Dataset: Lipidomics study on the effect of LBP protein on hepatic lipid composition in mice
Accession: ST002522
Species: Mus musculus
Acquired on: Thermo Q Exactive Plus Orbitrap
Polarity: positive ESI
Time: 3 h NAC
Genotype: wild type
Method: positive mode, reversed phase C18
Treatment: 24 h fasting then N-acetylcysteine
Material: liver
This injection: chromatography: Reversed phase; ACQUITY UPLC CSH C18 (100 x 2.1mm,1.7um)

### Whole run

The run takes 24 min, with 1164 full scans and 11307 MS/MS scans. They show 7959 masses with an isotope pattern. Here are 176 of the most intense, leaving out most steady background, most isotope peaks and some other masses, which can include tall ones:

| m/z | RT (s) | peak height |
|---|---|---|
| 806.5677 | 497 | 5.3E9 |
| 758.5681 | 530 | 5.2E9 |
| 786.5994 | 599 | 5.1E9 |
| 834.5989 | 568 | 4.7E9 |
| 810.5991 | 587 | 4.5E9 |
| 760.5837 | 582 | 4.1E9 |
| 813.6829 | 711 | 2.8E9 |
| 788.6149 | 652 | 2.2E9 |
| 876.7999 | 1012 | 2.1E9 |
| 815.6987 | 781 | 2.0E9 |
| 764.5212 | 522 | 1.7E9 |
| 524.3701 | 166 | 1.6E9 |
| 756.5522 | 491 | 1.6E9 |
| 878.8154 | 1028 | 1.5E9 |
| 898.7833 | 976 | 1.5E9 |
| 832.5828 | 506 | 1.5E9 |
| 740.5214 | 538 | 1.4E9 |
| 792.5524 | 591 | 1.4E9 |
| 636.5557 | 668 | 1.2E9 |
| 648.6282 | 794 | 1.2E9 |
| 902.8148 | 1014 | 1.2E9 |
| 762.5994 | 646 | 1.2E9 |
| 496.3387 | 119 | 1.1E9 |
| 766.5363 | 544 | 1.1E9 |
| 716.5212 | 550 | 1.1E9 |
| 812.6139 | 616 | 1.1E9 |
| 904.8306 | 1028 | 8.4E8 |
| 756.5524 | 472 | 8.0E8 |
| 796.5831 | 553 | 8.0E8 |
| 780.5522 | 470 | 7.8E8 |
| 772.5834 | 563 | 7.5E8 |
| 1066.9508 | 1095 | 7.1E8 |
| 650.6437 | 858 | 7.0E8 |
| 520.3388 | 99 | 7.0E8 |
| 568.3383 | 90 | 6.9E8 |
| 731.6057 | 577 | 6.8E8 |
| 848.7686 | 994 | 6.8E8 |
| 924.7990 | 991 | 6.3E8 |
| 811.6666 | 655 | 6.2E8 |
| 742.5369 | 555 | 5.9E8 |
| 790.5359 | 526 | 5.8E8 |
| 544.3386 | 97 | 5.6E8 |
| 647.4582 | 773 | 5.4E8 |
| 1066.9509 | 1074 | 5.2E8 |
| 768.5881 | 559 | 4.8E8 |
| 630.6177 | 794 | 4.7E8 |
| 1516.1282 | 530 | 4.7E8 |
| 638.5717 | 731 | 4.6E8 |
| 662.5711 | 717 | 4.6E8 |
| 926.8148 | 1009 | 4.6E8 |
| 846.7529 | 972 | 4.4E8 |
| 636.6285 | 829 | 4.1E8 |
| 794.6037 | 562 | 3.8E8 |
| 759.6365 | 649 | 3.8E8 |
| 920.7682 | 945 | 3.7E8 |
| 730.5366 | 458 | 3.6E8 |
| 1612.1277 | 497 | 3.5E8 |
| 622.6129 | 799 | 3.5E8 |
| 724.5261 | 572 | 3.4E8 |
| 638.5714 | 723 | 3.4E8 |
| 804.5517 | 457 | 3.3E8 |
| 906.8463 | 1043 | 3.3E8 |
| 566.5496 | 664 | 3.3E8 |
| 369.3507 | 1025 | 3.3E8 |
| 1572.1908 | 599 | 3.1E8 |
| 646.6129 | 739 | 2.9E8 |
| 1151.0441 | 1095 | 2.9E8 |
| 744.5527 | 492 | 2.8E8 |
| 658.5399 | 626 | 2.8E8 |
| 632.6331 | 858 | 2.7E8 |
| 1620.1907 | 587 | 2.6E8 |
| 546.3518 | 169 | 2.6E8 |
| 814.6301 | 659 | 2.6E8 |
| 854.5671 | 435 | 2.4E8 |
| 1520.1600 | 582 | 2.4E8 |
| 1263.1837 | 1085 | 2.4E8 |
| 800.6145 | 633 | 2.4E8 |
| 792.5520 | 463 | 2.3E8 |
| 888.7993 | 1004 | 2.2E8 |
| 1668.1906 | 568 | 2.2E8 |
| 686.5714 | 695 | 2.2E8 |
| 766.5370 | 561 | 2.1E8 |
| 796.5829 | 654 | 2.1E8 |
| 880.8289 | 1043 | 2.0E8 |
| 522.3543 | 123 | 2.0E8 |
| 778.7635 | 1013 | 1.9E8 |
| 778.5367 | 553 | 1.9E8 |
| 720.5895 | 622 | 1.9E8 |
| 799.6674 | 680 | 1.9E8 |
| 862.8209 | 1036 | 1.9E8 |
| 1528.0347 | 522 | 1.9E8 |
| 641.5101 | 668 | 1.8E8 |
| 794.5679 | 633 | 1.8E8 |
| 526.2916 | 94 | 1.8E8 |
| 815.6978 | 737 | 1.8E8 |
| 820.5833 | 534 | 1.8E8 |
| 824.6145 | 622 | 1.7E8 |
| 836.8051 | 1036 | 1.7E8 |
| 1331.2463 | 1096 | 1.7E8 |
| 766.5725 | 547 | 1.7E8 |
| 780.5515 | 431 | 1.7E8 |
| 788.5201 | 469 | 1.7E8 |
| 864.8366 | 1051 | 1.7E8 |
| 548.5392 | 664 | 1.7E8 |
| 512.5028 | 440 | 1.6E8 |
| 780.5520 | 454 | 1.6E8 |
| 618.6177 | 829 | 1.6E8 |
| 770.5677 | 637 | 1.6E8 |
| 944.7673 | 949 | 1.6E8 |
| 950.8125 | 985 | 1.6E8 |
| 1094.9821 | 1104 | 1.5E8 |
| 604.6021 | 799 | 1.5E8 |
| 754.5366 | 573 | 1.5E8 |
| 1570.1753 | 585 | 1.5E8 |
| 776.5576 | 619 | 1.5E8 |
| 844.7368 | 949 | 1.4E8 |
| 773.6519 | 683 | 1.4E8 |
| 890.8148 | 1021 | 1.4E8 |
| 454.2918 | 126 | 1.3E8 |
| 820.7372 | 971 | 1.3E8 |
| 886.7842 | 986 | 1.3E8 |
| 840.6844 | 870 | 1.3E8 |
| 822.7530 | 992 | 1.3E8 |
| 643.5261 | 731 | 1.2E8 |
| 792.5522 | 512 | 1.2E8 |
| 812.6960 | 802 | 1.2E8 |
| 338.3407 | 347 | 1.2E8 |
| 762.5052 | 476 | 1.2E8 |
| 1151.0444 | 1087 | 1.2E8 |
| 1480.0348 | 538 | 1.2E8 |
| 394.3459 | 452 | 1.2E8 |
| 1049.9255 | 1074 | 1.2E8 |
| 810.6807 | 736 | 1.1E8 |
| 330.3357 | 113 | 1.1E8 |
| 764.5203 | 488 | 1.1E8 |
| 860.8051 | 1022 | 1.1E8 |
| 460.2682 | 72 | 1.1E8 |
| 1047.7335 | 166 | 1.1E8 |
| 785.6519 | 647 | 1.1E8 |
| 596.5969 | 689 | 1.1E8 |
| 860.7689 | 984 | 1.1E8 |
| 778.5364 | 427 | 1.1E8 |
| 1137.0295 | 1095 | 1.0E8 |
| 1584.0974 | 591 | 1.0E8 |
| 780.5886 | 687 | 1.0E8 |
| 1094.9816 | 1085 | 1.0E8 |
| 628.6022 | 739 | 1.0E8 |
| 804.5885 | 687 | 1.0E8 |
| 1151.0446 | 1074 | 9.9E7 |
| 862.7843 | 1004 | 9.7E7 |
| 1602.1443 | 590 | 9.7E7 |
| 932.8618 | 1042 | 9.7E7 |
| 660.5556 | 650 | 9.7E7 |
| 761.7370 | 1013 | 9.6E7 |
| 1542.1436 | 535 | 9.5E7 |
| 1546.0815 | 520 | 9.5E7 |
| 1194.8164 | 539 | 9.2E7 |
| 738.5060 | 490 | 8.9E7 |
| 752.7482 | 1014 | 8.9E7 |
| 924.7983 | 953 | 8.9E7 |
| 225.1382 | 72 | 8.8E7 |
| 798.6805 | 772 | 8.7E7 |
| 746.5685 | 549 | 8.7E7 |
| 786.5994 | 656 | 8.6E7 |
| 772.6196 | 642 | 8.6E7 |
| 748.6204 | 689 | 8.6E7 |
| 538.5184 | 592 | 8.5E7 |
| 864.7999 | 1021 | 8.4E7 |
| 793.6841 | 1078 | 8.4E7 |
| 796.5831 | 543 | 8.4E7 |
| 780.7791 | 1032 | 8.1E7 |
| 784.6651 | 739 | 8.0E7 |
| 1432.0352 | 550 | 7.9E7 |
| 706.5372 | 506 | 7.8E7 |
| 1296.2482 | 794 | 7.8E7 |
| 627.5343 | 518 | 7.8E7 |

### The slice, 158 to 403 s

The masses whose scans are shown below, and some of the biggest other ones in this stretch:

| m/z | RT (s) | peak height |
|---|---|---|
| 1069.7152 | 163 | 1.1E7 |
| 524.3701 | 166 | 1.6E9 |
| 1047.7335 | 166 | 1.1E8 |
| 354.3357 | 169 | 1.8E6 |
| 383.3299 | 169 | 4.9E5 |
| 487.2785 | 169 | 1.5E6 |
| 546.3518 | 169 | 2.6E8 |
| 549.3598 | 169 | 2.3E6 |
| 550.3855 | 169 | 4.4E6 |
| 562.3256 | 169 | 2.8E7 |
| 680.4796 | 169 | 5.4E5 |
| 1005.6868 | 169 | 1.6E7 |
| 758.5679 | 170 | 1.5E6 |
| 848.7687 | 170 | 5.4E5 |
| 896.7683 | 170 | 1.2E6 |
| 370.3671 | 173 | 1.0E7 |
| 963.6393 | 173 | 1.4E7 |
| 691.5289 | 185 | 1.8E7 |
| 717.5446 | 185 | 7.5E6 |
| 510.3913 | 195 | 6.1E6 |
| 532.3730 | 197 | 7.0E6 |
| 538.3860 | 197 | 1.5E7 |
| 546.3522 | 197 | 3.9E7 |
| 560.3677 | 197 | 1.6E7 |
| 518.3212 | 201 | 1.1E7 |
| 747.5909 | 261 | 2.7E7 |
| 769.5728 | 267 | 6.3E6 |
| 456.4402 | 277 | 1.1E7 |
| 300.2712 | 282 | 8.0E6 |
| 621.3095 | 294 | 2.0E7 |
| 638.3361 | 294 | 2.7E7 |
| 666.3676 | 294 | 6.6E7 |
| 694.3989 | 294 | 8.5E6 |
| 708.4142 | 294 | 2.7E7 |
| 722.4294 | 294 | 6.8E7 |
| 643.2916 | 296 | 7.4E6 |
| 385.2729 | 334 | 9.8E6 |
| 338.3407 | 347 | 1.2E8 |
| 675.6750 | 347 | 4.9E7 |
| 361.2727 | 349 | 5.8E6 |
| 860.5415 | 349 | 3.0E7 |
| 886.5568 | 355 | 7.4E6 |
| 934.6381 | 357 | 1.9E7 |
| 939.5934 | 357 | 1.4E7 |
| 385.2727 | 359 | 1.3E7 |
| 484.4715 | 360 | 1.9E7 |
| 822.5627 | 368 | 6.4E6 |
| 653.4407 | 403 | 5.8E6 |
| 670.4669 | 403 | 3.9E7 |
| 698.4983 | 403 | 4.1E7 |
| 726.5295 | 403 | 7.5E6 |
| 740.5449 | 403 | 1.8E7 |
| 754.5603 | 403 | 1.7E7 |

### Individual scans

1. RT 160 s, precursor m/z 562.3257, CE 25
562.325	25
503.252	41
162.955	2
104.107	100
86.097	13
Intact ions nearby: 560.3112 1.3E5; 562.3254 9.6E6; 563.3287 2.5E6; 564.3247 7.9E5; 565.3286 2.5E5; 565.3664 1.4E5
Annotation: Assigned product ions: 503.252 C23H45KO7P+, 104.107 C5H14NO+, 86.097 C5H12N+. A weak lead: LPC 18:0, C26H54NO7P, [M+K]+. (p = 0.56)

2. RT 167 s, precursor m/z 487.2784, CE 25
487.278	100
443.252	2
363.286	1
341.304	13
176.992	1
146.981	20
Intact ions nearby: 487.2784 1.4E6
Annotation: Peaks explained: 341.304 C21H41O3+, 146.981 C2H5NaO4P+. Likely formula C23H45O7P ([M+Na]+, ion C23H45NaO7P+). (p = 0.90). Class: Glycerophospholipids.
Possible structures for C23H45O7P [M+Na]+ (probability):
  0.19 CCCCCCCCCCCCCCCCCC(=O)OCC(O)COP1(=O)OCCO1 (in silico)
  0.81 not listed

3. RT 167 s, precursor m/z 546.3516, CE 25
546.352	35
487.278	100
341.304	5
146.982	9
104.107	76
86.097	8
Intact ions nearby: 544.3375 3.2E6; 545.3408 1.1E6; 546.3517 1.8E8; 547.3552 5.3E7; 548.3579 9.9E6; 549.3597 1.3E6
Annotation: Comes out with scan 1, and the two masses fit one molecule, C26H54NO7P, as [M+K]+ there and [M+Na]+ here. Fragments: 487.278 C23H45NaO7P+, 146.982 C2H5NaO4P+, 104.107 C5H14NO+. Lipid LPC 18:0 (C26H54NO7P, [M+Na]+), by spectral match. The spectrum gives chain length, not branching or attachment site.

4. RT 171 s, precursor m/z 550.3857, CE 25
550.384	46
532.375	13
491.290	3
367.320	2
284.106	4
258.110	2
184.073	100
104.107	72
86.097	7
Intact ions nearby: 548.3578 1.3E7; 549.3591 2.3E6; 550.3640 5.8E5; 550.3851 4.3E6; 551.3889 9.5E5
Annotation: Peaks explained: 532.375 C28H55NO6P+, 184.073 C5H15NO4P+, 104.107 C5H14NO+, 86.097 C5H12N+. lysophosphatidylcholine; LPC 20:1; C28H56NO7P; [M+H]+.

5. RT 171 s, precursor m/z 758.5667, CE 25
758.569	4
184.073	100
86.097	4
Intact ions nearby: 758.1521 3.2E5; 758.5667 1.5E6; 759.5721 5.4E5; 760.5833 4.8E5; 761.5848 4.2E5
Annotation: Assigned ions: 184.073 C5H15NO4P+, 86.097 C5H12N+. [M+H]+ of PC 34:2, C42H80NO8P. (p = 0.99)

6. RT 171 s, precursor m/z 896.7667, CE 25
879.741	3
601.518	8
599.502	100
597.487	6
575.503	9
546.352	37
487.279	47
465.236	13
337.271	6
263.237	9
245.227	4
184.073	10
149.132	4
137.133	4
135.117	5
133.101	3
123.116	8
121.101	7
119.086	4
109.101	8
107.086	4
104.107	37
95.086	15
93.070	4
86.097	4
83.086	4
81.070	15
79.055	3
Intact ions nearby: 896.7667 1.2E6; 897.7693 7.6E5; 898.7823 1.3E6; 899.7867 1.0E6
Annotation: Peaks explained: 599.502 C39H67O4+, 95.086 C7H11+, 81.070 C6H9+. Ion formula C57H102NO6+; adduct and structure open. (p = 1.00) Class: Glycerolipids.

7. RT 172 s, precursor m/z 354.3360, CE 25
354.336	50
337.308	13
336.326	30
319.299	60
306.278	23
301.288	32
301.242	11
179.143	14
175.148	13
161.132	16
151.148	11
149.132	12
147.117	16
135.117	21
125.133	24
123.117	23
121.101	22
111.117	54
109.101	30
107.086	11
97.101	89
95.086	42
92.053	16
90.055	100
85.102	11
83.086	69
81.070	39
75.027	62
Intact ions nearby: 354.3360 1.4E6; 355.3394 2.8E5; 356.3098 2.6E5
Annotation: Fragments: 319.299 C22H39O+, 97.101 C7H13+, 90.055 C3H8NO2+, 83.086 C6H11+. Ion formula C22H44NO2+; adduct and structure open. (p = 0.99)

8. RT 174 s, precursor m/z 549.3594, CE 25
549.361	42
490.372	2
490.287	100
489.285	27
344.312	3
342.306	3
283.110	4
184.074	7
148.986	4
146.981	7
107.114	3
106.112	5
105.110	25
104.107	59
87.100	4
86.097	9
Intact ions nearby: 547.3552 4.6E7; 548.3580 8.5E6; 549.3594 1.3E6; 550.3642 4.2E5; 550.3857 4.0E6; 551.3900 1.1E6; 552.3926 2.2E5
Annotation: Losses from the precursor: C3H9N to 490.287. By mass alone: 104.107 C5H14NO+, 86.097 C5H12N+.

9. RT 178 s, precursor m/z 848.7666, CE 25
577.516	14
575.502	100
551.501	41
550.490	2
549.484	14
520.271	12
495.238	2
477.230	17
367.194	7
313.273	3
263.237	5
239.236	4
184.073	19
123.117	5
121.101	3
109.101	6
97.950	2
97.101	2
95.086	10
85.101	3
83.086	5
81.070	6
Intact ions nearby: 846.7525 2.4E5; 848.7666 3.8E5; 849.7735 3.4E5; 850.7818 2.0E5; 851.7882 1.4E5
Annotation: Fragments: 575.502 C37H67O4+, 109.101 C8H13+, 95.086 C7H11+. Level 3: TG 50:2 | C53H98O6 | [M+NH4]+.

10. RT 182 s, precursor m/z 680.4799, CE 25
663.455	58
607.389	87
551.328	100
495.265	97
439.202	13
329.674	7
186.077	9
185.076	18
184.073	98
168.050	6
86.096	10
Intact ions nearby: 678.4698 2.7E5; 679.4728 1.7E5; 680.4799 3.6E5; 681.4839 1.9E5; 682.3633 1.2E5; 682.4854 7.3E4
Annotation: Peaks explained: 663.455 C42H64O4P+, 551.328 C34H48O4P+, 495.265 C30H40O4P+, 184.073 C5H15NO4P+. Ion formula C42H67NO4P+; adduct and structure open. (p = 0.91) Class: Organic phosphoric acids and derivatives.

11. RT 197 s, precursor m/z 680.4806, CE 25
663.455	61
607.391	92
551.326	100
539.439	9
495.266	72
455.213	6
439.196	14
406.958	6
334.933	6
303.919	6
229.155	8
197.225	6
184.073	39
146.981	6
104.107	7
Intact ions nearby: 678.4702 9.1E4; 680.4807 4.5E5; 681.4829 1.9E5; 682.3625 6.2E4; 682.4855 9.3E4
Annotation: Assigned ions: 663.455 C42H64O4P+, 607.391 C38H56O4P+, 495.266 C30H40O4P+, 184.073 C5H15NO4P+. Ion formula C42H67NO4P+; adduct and structure open. (p = 0.91) Class: Organic phosphoric acids and derivatives.

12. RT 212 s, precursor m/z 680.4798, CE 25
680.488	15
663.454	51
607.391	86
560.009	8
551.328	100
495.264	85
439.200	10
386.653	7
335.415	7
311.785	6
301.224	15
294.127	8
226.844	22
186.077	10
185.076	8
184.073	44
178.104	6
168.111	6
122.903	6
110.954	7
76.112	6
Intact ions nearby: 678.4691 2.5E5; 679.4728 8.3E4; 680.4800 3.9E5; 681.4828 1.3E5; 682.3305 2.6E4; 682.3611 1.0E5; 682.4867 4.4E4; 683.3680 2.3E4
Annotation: Peaks explained: 663.454 C42H64O4P+, 607.391 C38H56O4P+, 551.328 C34H48O4P+. Ion formula C42H67NO4P+; adduct and structure open. (p = 0.91) Class: Organic phosphoric acids and derivatives.

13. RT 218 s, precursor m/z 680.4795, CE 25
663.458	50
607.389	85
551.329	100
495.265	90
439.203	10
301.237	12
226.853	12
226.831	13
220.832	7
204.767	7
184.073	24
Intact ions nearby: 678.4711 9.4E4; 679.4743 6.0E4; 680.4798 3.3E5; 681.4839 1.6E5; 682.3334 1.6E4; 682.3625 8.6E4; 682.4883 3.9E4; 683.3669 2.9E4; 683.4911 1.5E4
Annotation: Fragments: 663.458 C42H64O4P+, 551.329 C34H48O4P+, 495.265 C30H40O4P+, 439.203 C26H32O4P+, 184.073 C5H15NO4P+. Ion formula C42H67NO4P+; adduct and structure open. (p = 0.91) Class: Organic phosphoric acids and derivatives.

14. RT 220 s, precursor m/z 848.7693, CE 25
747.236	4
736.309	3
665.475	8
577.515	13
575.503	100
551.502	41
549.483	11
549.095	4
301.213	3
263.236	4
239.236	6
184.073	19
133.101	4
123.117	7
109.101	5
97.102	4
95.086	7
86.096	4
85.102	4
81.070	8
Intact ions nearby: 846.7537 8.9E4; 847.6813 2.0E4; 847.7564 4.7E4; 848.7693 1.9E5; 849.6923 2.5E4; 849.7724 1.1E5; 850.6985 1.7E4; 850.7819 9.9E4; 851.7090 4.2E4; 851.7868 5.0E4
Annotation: Assigned product ions: 575.503 C37H67O4+, 95.086 C7H11+, 81.070 C6H9+. Lipid: TG 50:2 (C53H98O6, [M+NH4]+).

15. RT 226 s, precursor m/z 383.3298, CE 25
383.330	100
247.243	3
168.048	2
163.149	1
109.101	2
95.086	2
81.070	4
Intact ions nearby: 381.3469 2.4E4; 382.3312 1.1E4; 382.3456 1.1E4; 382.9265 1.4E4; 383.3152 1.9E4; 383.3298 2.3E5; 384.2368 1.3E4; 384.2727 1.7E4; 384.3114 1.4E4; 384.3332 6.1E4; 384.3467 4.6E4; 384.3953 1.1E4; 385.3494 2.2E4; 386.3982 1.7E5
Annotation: Fragment formulas: 247.243 C18H31+, 163.149 C12H19+, 109.101 C8H13+, 95.086 C7H11+, 81.070 C6H9+. Ion formula C27H43O+; adduct and structure open. (p = 1.00) Class: Steroids and steroid derivatives.

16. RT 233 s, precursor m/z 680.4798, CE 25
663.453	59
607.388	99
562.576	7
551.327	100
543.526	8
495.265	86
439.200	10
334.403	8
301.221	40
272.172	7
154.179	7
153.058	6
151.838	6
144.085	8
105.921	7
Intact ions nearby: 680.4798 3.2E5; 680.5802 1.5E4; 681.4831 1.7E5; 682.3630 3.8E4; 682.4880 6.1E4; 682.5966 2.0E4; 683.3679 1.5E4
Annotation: Ion formula C42H67NO4P+; adduct and structure open. Another ion of the same compound would help confirm this. (p = 0.97)

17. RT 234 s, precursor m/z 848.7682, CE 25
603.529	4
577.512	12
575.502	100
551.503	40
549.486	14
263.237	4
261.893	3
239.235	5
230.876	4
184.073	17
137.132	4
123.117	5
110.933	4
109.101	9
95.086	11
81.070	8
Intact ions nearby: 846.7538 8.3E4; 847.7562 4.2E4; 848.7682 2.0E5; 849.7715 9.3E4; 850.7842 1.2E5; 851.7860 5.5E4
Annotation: triacylglycerol; TG 50:2; C53H98O6; [M+NH4]+.

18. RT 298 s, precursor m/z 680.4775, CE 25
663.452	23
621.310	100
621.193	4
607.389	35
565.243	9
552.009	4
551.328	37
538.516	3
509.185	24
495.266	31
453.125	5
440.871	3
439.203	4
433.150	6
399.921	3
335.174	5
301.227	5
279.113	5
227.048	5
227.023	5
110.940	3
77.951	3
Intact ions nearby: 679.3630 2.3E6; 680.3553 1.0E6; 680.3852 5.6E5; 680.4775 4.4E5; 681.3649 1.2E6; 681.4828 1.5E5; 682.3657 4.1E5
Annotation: Ion formula C42H67NO4P+; adduct and structure open. Another ion of the same compound would help confirm this. The spectrum may be mixed.

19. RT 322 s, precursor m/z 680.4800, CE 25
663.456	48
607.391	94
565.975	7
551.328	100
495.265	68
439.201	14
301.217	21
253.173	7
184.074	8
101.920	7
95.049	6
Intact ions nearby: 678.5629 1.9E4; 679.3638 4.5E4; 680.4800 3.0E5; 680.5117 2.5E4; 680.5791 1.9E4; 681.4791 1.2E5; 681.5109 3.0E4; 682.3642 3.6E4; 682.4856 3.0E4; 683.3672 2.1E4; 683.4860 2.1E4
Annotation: Fragments: 663.456 C42H64O4P+, 607.391 C38H56O4P+, 551.328 C34H48O4P+, 495.265 C30H40O4P+. [M+NH4]+ of C42H63O4P; probably Tris(2,4-di-tert-butylphenyl)phosphate, CC(C)(C)c1ccc(OP(=O)(Oc2ccc(C(C)(C)C)cc2C(C)(C)C)Oc2ccc(C(C)(C)C)cc2C(C)(C)C)c(C(C)(C)C)c1 or a near isomer. (p = 0.75). Class: Organic phosphoric acids and derivatives.
Possible structures for C42H63O4P [M+NH4]+ (probability):
  0.35 Tris(2,4-di-tert-butylphenyl)phosphate, CC(C)(C)c1ccc(OP(=O)(Oc2ccc(C(C)(C)C)cc2C(C)(C)C)Oc2ccc(C(C)(C)C)cc2C(C)(C)C)c(C(C)(C)C)c1
  0.04 tris(3,5-ditert-butylphenyl) phosphate, CC(C)(C)c1cc(OP(=O)(Oc2cc(C(C)(C)C)cc(C(C)(C)C)c2)Oc2cc(C(C)(C)C)cc(C(C)(C)C)c2)cc(C(C)(C)C)c1
  0.61 not listed

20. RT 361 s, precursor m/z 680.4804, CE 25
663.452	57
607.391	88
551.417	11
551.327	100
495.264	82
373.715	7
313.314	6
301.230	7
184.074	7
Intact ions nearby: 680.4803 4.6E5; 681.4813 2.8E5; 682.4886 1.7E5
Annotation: Fragment formulas: 663.452 C42H64O4P+, 607.391 C38H56O4P+, 551.327 C34H48O4P+. [M+NH4]+ of C42H63O4P; probably Tris(2,4-di-tert-butylphenyl)phosphate, CC(C)(C)c1ccc(OP(=O)(Oc2ccc(C(C)(C)C)cc2C(C)(C)C)Oc2ccc(C(C)(C)C)cc2C(C)(C)C)c(C(C)(C)C)c1 or a near isomer. (p = 0.75). Class: Organic phosphoric acids and derivatives.
Possible structures for C42H63O4P [M+NH4]+ (probability):
  0.35 Tris(2,4-di-tert-butylphenyl)phosphate, CC(C)(C)c1ccc(OP(=O)(Oc2ccc(C(C)(C)C)cc2C(C)(C)C)Oc2ccc(C(C)(C)C)cc2C(C)(C)C)c(C(C)(C)C)c1
  0.04 tris(3,5-ditert-butylphenyl) phosphate, CC(C)(C)c1cc(OP(=O)(Oc2cc(C(C)(C)C)cc(C(C)(C)C)c2)Oc2cc(C(C)(C)C)cc(C(C)(C)C)c2)cc(C(C)(C)C)c1
  0.61 not listed

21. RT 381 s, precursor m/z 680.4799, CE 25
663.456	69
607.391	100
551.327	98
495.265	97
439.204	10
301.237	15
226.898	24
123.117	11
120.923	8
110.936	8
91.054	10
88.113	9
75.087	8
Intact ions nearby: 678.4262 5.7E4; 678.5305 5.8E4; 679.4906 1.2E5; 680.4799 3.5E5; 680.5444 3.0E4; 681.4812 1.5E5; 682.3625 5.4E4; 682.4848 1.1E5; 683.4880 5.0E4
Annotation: Peaks explained: 663.456 C42H64O4P+, 607.391 C38H56O4P+, 551.327 C34H48O4P+, 495.265 C30H40O4P+, 439.204 C26H32O4P+, 123.117 C9H15+. [M+NH4]+ of C42H63O4P; probably Tris(2,4-di-tert-butylphenyl)phosphate, CC(C)(C)c1ccc(OP(=O)(Oc2ccc(C(C)(C)C)cc2C(C)(C)C)Oc2ccc(C(C)(C)C)cc2C(C)(C)C)c(C(C)(C)C)c1 or a near isomer. (p = 0.75). Class: Organic phosphoric acids and derivatives.
Possible structures for C42H63O4P [M+NH4]+ (probability):
  0.35 Tris(2,4-di-tert-butylphenyl)phosphate, CC(C)(C)c1ccc(OP(=O)(Oc2ccc(C(C)(C)C)cc2C(C)(C)C)Oc2ccc(C(C)(C)C)cc2C(C)(C)C)c(C(C)(C)C)c1
  0.04 tris(3,5-ditert-butylphenyl) phosphate, CC(C)(C)c1cc(OP(=O)(Oc2cc(C(C)(C)C)cc(C(C)(C)C)c2)Oc2cc(C(C)(C)C)cc(C(C)(C)C)c2)cc(C(C)(C)C)c1
  0.61 not listed

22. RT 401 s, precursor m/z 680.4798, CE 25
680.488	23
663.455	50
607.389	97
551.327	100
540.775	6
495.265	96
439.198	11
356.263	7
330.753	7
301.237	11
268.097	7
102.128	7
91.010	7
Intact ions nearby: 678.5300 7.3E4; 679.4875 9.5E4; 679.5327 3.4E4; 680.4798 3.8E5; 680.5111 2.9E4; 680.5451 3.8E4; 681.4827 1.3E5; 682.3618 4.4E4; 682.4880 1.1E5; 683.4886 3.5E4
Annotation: Assigned ions: 663.455 C42H64O4P+, 607.389 C38H56O4P+, 495.265 C30H40O4P+. Ion formula C42H67NO4P+; adduct and structure open. (p = 0.91) Class: Organic phosphoric acids and derivatives.

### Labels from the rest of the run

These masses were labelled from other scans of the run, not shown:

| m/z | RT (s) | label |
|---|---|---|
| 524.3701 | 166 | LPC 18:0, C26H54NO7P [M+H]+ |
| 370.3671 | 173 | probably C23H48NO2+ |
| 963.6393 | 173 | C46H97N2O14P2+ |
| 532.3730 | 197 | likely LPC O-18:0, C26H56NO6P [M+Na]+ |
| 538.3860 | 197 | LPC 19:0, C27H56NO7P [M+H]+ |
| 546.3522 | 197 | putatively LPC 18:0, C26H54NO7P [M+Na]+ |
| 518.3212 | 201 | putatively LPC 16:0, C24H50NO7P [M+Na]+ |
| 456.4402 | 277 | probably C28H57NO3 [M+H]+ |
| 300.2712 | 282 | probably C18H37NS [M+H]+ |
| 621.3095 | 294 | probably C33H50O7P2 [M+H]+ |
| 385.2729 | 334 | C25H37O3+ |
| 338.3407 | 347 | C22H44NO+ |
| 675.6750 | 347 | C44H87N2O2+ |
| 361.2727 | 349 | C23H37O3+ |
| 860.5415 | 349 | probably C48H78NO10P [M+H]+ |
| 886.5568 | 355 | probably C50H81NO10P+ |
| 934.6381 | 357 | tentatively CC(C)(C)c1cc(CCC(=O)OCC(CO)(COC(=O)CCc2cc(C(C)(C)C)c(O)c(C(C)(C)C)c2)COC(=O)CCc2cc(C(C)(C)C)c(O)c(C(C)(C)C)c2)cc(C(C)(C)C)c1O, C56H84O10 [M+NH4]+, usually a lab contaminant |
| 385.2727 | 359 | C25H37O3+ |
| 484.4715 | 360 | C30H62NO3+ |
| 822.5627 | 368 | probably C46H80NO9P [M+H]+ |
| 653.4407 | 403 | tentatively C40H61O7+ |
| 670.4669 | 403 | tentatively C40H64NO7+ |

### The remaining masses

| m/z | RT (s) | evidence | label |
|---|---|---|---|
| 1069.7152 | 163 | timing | probably [2M+Na]+ of the molecule that gives 524.3701 (LPC 18:0) |
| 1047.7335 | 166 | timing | probably [2M+H]+ of the molecule that gives 524.3701 (LPC 18:0) |
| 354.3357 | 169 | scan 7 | C22H44NO2+ |
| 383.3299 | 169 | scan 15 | C27H43O+ |
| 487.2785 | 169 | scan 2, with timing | C23H45NaO7P+, probably an in-source fragment of the molecule that gives 546.3518 (putatively LPC 18:0) |
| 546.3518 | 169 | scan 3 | putatively LPC 18:0, C26H54NO7P [M+Na]+ |
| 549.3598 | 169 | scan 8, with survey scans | probably an isotope peak of 546.3518 |
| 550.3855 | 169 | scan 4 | LPC 20:1, C28H56NO7P [M+H]+ |
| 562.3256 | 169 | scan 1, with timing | probably [M+K]+ of the molecule that gives 546.3518 (putatively LPC 18:0) |
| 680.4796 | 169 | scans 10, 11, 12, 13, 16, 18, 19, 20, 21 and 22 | likely Tris(2,4-di-tert-butylphenyl)phosphate or an isomer, C42H63O4P [M+NH4]+, usually a lab contaminant |
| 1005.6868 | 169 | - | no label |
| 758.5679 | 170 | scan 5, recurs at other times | PC 34:2, C42H80NO8P [M+H]+ (perhaps background, or a peak's tail) |
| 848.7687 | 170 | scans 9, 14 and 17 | TG 50:2, C53H98O6 [M+NH4]+ |
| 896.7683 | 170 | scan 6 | C57H102NO6+ |
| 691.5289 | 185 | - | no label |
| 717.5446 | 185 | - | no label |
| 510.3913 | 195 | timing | probably [M+H]+ of the molecule that gives 532.3730 (likely LPC O-18:0) |
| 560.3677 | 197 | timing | probably [M+Na]+ of the molecule that gives 538.3860 (LPC 19:0) |
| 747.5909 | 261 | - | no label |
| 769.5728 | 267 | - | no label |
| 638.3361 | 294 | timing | probably [M+NH4]+ of the molecule that gives 621.3095 (C33H50O7P2) |
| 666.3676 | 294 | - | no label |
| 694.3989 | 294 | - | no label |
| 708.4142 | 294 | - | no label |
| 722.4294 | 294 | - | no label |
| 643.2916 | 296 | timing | probably [M+Na]+ of the molecule that gives 621.3095 (C33H50O7P2) |
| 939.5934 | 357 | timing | probably [M+Na]+ of the molecule that gives 934.6381 (C56H84O10), usually a lab contaminant |
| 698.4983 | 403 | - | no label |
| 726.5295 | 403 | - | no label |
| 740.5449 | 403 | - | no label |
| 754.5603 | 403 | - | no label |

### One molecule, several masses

- At 166 s, 3 masses probably come from one molecule, LPC 18:0 (C26H54NO7P): 524.3701 [M+H]+, 1047.7335 [2M+H]+ and 1069.7152 [2M+Na]+.
- At 169 s, 3 masses probably come from one molecule, putatively LPC 18:0 (C26H54NO7P): 546.3518 [M+Na]+, 562.3256 [M+K]+ and 487.2785 fragment.
- At 197 s, 2 masses probably come from one molecule, LPC 19:0 (C27H56NO7P): 538.3860 [M+H]+ and 560.3677 [M+Na]+.
- At 197 s, 2 masses probably come from one molecule, likely LPC O-18:0 (C26H56NO6P): 532.3730 [M+Na]+ and 510.3913 [M+H]+.
- At 294 s, 3 masses probably come from one molecule, C33H50O7P2: 621.3095 [M+H]+, 643.2916 [M+Na]+ and 638.3361 [M+NH4]+.
- At 357 s, 2 masses probably come from one molecule, tentatively CC(C)(C)c1cc(CCC(=O)OCC(CO)(COC(=O)CCc2cc(C(C)(C)C)c(O)c(C(C)(C)C)c2)COC(=O)CCc2cc(C(C)(C)C)c(O)c(C(C)(C)C)c2)cc(C(C)(C)C)c1O (C56H84O10), usually a lab contaminant: 934.6381 [M+NH4]+ and 939.5934 [M+Na]+.